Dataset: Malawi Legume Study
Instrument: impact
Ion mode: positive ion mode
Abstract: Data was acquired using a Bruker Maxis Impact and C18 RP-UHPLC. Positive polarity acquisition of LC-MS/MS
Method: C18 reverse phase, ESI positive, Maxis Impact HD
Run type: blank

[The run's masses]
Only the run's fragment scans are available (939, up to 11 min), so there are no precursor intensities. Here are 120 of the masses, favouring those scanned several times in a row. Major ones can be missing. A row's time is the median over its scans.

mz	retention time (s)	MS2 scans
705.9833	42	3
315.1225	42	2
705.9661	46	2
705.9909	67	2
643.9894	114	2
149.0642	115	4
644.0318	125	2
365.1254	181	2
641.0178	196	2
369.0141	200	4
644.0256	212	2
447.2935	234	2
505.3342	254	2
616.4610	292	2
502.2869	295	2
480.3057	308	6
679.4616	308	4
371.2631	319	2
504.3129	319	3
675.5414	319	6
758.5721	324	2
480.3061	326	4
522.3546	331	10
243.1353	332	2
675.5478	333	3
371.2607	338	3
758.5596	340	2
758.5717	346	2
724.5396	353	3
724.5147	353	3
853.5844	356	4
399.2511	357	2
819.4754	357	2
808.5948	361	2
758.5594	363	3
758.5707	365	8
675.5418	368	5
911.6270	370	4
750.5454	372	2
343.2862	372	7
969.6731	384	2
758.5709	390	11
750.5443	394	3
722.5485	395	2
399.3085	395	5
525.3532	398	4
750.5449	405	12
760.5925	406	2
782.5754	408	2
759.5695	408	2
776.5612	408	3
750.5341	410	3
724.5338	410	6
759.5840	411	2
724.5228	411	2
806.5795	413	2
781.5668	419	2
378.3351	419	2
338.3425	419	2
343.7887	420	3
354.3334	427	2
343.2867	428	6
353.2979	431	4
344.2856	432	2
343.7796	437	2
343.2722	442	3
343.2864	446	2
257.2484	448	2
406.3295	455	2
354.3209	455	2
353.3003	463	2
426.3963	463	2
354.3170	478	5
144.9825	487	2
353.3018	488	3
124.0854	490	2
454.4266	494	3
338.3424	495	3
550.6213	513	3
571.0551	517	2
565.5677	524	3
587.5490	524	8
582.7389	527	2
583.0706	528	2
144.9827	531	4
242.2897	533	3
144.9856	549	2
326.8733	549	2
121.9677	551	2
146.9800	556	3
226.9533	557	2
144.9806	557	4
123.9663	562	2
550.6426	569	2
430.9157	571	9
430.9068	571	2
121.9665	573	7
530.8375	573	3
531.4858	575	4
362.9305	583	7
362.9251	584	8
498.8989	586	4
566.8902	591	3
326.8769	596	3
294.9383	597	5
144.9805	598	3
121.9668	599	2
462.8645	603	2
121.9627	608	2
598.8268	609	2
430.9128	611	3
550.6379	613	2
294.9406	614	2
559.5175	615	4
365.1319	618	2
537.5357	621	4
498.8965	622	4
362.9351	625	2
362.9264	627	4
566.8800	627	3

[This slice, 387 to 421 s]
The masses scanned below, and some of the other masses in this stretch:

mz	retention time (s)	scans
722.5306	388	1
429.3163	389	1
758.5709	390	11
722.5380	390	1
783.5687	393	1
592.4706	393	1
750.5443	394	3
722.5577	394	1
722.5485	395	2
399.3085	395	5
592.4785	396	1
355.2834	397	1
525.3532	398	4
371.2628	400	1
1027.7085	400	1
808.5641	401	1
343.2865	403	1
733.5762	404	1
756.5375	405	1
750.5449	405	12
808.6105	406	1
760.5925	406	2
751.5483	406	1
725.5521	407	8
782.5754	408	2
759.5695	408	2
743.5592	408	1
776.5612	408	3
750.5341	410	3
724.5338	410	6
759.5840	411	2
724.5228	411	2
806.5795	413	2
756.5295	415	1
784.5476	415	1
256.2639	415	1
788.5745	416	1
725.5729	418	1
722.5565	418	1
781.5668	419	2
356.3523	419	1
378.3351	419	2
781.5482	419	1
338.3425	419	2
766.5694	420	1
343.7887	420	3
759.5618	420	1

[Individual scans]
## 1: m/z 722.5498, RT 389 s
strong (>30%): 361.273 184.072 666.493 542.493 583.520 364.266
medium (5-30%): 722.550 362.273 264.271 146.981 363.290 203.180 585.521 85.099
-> Probably PC O-34:4, C42H78NO7P, as [M+H-H2O]+.
Fragment ions: 184.072 C5H15NO4P+; 203.180 C15H23+; 264.271 C18H34N+; 361.273 C23H37O3+; 363.290 C23H39O3+; 364.266 C25H34NO+; 542.493 C36H64NO2+; 583.520 C36H72O3P+; 722.550 precursor

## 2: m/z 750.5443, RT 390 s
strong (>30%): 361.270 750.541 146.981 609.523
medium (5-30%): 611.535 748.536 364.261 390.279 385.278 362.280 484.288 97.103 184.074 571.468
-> The ion is C43H77NO7P+.

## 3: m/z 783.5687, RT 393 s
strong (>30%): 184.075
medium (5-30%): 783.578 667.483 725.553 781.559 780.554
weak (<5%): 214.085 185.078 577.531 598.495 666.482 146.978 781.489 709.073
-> Tentatively the lipid SM 38:5;O4 (C43H79N2O8P, [M+H]+).
Fragment ions: 725.553 C42H78O7P+

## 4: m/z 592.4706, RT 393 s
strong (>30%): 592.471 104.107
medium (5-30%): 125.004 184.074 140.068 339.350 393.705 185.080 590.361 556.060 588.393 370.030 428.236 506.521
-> Probably LPC O-24:1, C32H66NO6P, as [M+H]+.

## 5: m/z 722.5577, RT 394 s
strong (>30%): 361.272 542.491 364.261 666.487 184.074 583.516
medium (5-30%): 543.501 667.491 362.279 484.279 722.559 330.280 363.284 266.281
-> Mass differences fit C6H12O6 to 542.491.

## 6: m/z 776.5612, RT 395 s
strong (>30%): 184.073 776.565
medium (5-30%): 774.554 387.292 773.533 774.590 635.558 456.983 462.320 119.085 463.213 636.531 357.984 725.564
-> Ion formula probably C45H79NO7P+.

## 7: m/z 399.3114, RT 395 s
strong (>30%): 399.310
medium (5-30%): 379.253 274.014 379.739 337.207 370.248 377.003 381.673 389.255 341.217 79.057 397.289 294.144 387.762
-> Ion formula probably C21H44NaO5+. This ion alone may not settle the call.

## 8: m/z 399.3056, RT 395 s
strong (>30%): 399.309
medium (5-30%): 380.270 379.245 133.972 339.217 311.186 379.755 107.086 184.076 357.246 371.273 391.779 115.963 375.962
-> Mass differences fit C2H4 to 371.273. Fragments with one fitting formula: 107.086 C8H11+.

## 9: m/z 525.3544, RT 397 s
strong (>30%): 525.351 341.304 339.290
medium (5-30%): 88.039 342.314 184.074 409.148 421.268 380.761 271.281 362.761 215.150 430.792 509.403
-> Fragments with one fitting formula: 88.039 C3H6NO2+. Tentative formulas, best first: C28H49N2O7+, score 0.09.

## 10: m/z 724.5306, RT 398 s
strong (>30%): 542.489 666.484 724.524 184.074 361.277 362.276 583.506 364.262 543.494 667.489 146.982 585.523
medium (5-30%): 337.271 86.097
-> The ion is C41H75NO7P+. Likely class: Glycerophospholipids.
Fragment ions: 86.097 C5H12N+; 184.074 C5H15NO4P+; 337.271 C21H37O3+; 583.506 C39H67O3+; 585.523 C39H69O3+; 666.484 C38H69NO6P+; 724.524 precursor

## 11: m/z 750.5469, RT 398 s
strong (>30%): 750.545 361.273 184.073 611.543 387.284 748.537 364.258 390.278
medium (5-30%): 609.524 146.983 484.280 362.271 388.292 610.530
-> Ion formula probably C43H77NO7P+. Likely class: Glycerophospholipids.
Fragment ions: 146.983 C4H4O4P+; 184.073 C5H15NO4P+; 361.273 C23H37O3+; 362.271 C22H36NO3+; 364.258 C18H39NO4P+; 484.280 C25H43NO6P+; 609.524 C41H69O3+; 610.530 C37H73NO3P+; 611.543 C41H71O3+; 750.545 precursor

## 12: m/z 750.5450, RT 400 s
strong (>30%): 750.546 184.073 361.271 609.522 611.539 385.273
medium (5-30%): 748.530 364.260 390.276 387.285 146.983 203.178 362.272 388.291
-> Ion formula probably C43H77NO7P+. Likely class: Glycerophospholipids.
Fragment ions: 146.983 C4H4O4P+; 184.073 C5H15NO4P+; 361.271 C23H37O3+; 364.260 C18H39NO4P+; 611.539 C41H71O3+; 750.546 precursor

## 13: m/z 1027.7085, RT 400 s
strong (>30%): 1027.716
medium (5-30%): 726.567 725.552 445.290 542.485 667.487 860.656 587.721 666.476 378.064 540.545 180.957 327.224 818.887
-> Ion formula probably C51H104NaO18+. This ion alone may not settle the call.

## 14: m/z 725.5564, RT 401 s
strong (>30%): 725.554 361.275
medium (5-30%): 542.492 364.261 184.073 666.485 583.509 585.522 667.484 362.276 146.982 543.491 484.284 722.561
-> Tentatively the lipid SM 36:4;O2 (C41H77N2O6P, [M+H]+). A better scan would help confirm this.
Fragment ions: 184.073 C5H15NO4P+; 484.284 C25H43NO6P+; 542.492 C36H64NO2+; 666.485 C38H69NO6P+; 667.484 C37H68N2O6P+; 725.554 precursor

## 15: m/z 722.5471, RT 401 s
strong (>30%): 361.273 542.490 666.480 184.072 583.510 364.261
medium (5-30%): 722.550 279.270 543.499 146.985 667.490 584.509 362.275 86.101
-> Mass differences fit C4H8 to 666.480.

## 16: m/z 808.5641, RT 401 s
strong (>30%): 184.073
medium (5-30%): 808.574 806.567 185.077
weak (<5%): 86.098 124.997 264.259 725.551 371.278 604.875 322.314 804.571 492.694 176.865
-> Likely formula C42H82NO11P ([M+H]+, ion C42H83NO11P+). A better scan would help confirm this.
Fragment ions: 184.073 C5H15NO4P+; 808.574 precursor

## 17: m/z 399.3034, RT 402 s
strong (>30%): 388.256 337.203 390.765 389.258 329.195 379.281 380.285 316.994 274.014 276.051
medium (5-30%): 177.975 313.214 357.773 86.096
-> Fragments with one fitting formula: 86.096 C5H12N+. Commonly read as 86.096 (leucine or isoleucine immonium), though other structures fit.

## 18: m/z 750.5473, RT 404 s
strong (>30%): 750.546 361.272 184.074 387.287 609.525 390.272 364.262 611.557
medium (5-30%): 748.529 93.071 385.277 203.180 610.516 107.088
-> Ion formula probably C43H77NO7P+. Likely class: Glycerophospholipids.
Fragment ions: 93.071 C7H9+; 184.074 C5H15NO4P+; 203.180 C15H23+; 361.272 C23H37O3+; 387.287 C25H39O3+; 609.525 C41H69O3+; 750.546 precursor

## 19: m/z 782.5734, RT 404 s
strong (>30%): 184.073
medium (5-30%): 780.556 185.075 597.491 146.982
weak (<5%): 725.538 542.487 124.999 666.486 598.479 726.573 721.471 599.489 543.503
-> Ion formula probably C42H82NNaO8P+. Likely class: Glycerophospholipids. This ion alone may not settle the call.
Fragment ions: 146.982 C2H5NaO4P+; 597.491 C39H65O4+

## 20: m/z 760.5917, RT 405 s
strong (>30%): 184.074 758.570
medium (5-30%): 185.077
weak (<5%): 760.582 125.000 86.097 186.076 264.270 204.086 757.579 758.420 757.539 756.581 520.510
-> Likely formula C42H82NO8P ([M+H]+, ion C42H83NO8P+). Likely class: Glycerophospholipids.
Fragment ions: 184.074 C5H15NO4P+; 760.582 precursor

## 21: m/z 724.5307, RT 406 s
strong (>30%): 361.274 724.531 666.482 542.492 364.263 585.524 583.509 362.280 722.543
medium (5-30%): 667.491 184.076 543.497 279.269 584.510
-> Ion formula probably C41H75NO7P+. Likely class: Glycerophospholipids.
Fragment ions: 184.076 C12H10NO+; 279.269 C19H35O+; 361.274 C23H37O3+; 542.492 C36H64NO2+; 583.509 C39H67O3+; 585.524 C39H69O3+; 666.482 C38H69NO6P+; 724.531 precursor

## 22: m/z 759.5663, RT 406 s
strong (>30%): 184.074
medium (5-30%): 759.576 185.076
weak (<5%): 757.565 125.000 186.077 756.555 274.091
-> Tentative formulas, best first: C41H80N2O8P+, score 0.15.

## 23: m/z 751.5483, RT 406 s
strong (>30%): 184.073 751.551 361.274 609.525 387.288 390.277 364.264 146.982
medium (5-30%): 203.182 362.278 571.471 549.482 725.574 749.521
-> The ion is C43H77NO7P+. Likely class: Glycerophospholipids. What was isolated is the M+1 isotope of that ion.

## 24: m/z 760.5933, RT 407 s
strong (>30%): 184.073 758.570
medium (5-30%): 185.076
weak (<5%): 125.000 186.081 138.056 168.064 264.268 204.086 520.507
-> Probably PC 34:1, C42H82NO8P, as [M+H]+.
Fragment ions: 125.000 C2H6O4P+; 184.073 C5H15NO4P+

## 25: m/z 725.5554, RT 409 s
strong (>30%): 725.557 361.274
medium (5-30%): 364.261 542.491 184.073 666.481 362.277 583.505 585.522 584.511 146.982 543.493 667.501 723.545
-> Tentatively the lipid SM 36:4;O2 (C41H77N2O6P, [M+H]+). A better scan would help confirm this.
Fragment ions: 184.073 C5H15NO4P+; 666.481 C38H69NO6P+; 725.557 precursor

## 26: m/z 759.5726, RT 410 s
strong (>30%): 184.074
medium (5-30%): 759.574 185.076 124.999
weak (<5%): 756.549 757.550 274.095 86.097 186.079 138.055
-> Probably PC 34:2, C42H80NO8P, as [M+H]+. What was isolated is the M+1 isotope of that ion.

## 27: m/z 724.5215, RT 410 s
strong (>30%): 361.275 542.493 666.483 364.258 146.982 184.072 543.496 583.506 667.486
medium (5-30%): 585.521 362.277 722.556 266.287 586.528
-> The ion is C41H75NO7P+. Likely class: Glycerophospholipids.
Fragment ions: 361.275 C23H37O3+; 364.258 C18H39NO4P+; 542.493 C36H64NO2+; 583.506 C39H67O3+; 666.483 C38H69NO6P+

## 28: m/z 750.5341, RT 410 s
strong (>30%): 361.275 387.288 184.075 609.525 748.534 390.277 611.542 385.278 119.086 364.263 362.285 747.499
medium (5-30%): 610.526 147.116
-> Fragments with one fitting formula: 119.086 C9H11+.

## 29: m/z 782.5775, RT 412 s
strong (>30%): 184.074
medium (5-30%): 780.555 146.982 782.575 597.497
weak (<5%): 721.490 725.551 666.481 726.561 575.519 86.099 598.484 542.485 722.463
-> Appears at about the same time as scan 24, and together they fit one molecule, C42H82NO8P, as [M+H]+ there and [M+Na]+ here. Without that clue: Ion formula probably C41H82N3NaO7P+. This ion alone may not settle the call.
Fragment ions: 146.982 C2H5NaO4P+; 725.551 C40H79NaO7P+; 782.575 precursor

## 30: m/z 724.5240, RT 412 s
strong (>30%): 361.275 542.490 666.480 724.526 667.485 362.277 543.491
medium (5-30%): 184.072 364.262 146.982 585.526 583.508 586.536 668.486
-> The ion is C41H75NO7P+.

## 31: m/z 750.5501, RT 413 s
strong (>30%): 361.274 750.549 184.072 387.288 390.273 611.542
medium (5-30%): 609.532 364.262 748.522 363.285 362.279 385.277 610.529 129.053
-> The ion is C43H77NO7P+. Likely class: Glycerophospholipids. A better scan would help confirm this.
Fragment ions: 184.072 C5H15NO4P+; 361.274 C23H37O3+; 387.288 C25H39O3+; 610.529 C37H73NO3P+; 611.542 C41H71O3+; 750.549 precursor

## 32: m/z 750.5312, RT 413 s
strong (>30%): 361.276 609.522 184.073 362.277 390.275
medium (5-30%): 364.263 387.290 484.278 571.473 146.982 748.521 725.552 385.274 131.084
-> Not annotated.

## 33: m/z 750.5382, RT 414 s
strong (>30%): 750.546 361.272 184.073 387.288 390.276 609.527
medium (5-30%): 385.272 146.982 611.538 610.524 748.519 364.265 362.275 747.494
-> Ion formula probably C43H77NO7P+.
Fragment ions: 184.073 C5H15NO4P+; 361.272 C23H37O3+; 364.265 C25H34NO+; 387.288 C25H39O3+; 609.527 C41H69O3+; 611.538 C41H71O3+; 750.546 precursor

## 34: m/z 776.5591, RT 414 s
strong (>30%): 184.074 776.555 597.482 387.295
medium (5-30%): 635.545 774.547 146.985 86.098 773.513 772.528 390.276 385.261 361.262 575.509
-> Ion formula probably C45H79NO7P+. Likely class: Glycerophospholipids.
Fragment ions: 146.985 C4H4O4P+; 184.074 C5H15NO4P+; 390.276 C20H41NO4P+; 635.545 C43H71O3+; 776.555 precursor

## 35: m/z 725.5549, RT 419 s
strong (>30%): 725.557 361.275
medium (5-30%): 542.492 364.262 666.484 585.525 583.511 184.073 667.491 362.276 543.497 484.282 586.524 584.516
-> Probably SM 36:4;O2, C41H77N2O6P, as [M+H]+.
Fragment ions: 184.073 C5H15NO4P+; 484.282 C25H43NO6P+; 542.492 C36H64NO2+; 666.484 C38H69NO6P+; 725.557 precursor

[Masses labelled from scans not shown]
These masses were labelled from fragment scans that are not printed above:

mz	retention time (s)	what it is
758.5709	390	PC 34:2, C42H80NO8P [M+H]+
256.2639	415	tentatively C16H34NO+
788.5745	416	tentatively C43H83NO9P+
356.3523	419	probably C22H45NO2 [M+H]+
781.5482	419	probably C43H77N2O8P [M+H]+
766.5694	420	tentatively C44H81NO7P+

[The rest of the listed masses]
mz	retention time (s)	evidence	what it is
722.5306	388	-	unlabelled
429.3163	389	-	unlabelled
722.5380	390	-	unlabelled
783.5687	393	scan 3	tentatively SM 38:5;O4, C43H79N2O8P [M+H]+
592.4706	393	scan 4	likely LPC O-24:1, C32H66NO6P [M+H]+
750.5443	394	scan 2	probably C43H77NO7P+
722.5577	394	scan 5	unlabelled
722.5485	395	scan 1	likely PC O-34:4, C42H78NO7P [M+H-H2O]+
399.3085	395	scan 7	tentatively C21H44NaO5+
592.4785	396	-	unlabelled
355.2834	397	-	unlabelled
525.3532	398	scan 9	unlabelled
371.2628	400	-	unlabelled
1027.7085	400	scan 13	tentatively C51H104NaO18+
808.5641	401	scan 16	probably C42H82NO11P [M+H]+
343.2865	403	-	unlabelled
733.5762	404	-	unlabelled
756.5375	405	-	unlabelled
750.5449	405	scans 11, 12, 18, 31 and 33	tentatively C43H77NO7P+
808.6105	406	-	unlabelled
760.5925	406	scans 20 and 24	likely PC 34:1, C42H82NO8P [M+H]+
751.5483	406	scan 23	perhaps an isotope peak of C43H77NO7P+
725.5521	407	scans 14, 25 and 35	likely SM 36:4;O2, C41H77N2O6P [M+H]+
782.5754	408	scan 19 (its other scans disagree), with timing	probably [M+Na]+ of the molecule that gives 760.5925 (likely PC 34:1)
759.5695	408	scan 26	perhaps an isotope peak of C42H81NO8P+
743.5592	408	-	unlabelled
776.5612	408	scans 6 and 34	tentatively C45H79NO7P+
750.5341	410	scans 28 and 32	unlabelled
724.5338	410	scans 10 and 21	C41H75NO7P+
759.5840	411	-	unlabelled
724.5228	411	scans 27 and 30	C41H75NO7P+
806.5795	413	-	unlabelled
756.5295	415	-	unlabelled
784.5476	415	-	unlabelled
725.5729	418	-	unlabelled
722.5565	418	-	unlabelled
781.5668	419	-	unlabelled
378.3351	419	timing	probably [M+Na]+ of the molecule that gives 356.3523 (C22H45NO2)
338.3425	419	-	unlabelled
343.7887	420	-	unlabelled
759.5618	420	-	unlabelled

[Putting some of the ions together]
- At 406 s, 2 masses probably come from one molecule, likely PC 34:1 (C42H82NO8P): 760.5925 [M+H]+ and 782.5754 [M+Na]+.
- At 419 s, 2 masses probably come from one molecule, C22H45NO2: 356.3523 [M+H]+ and 378.3351 [M+Na]+.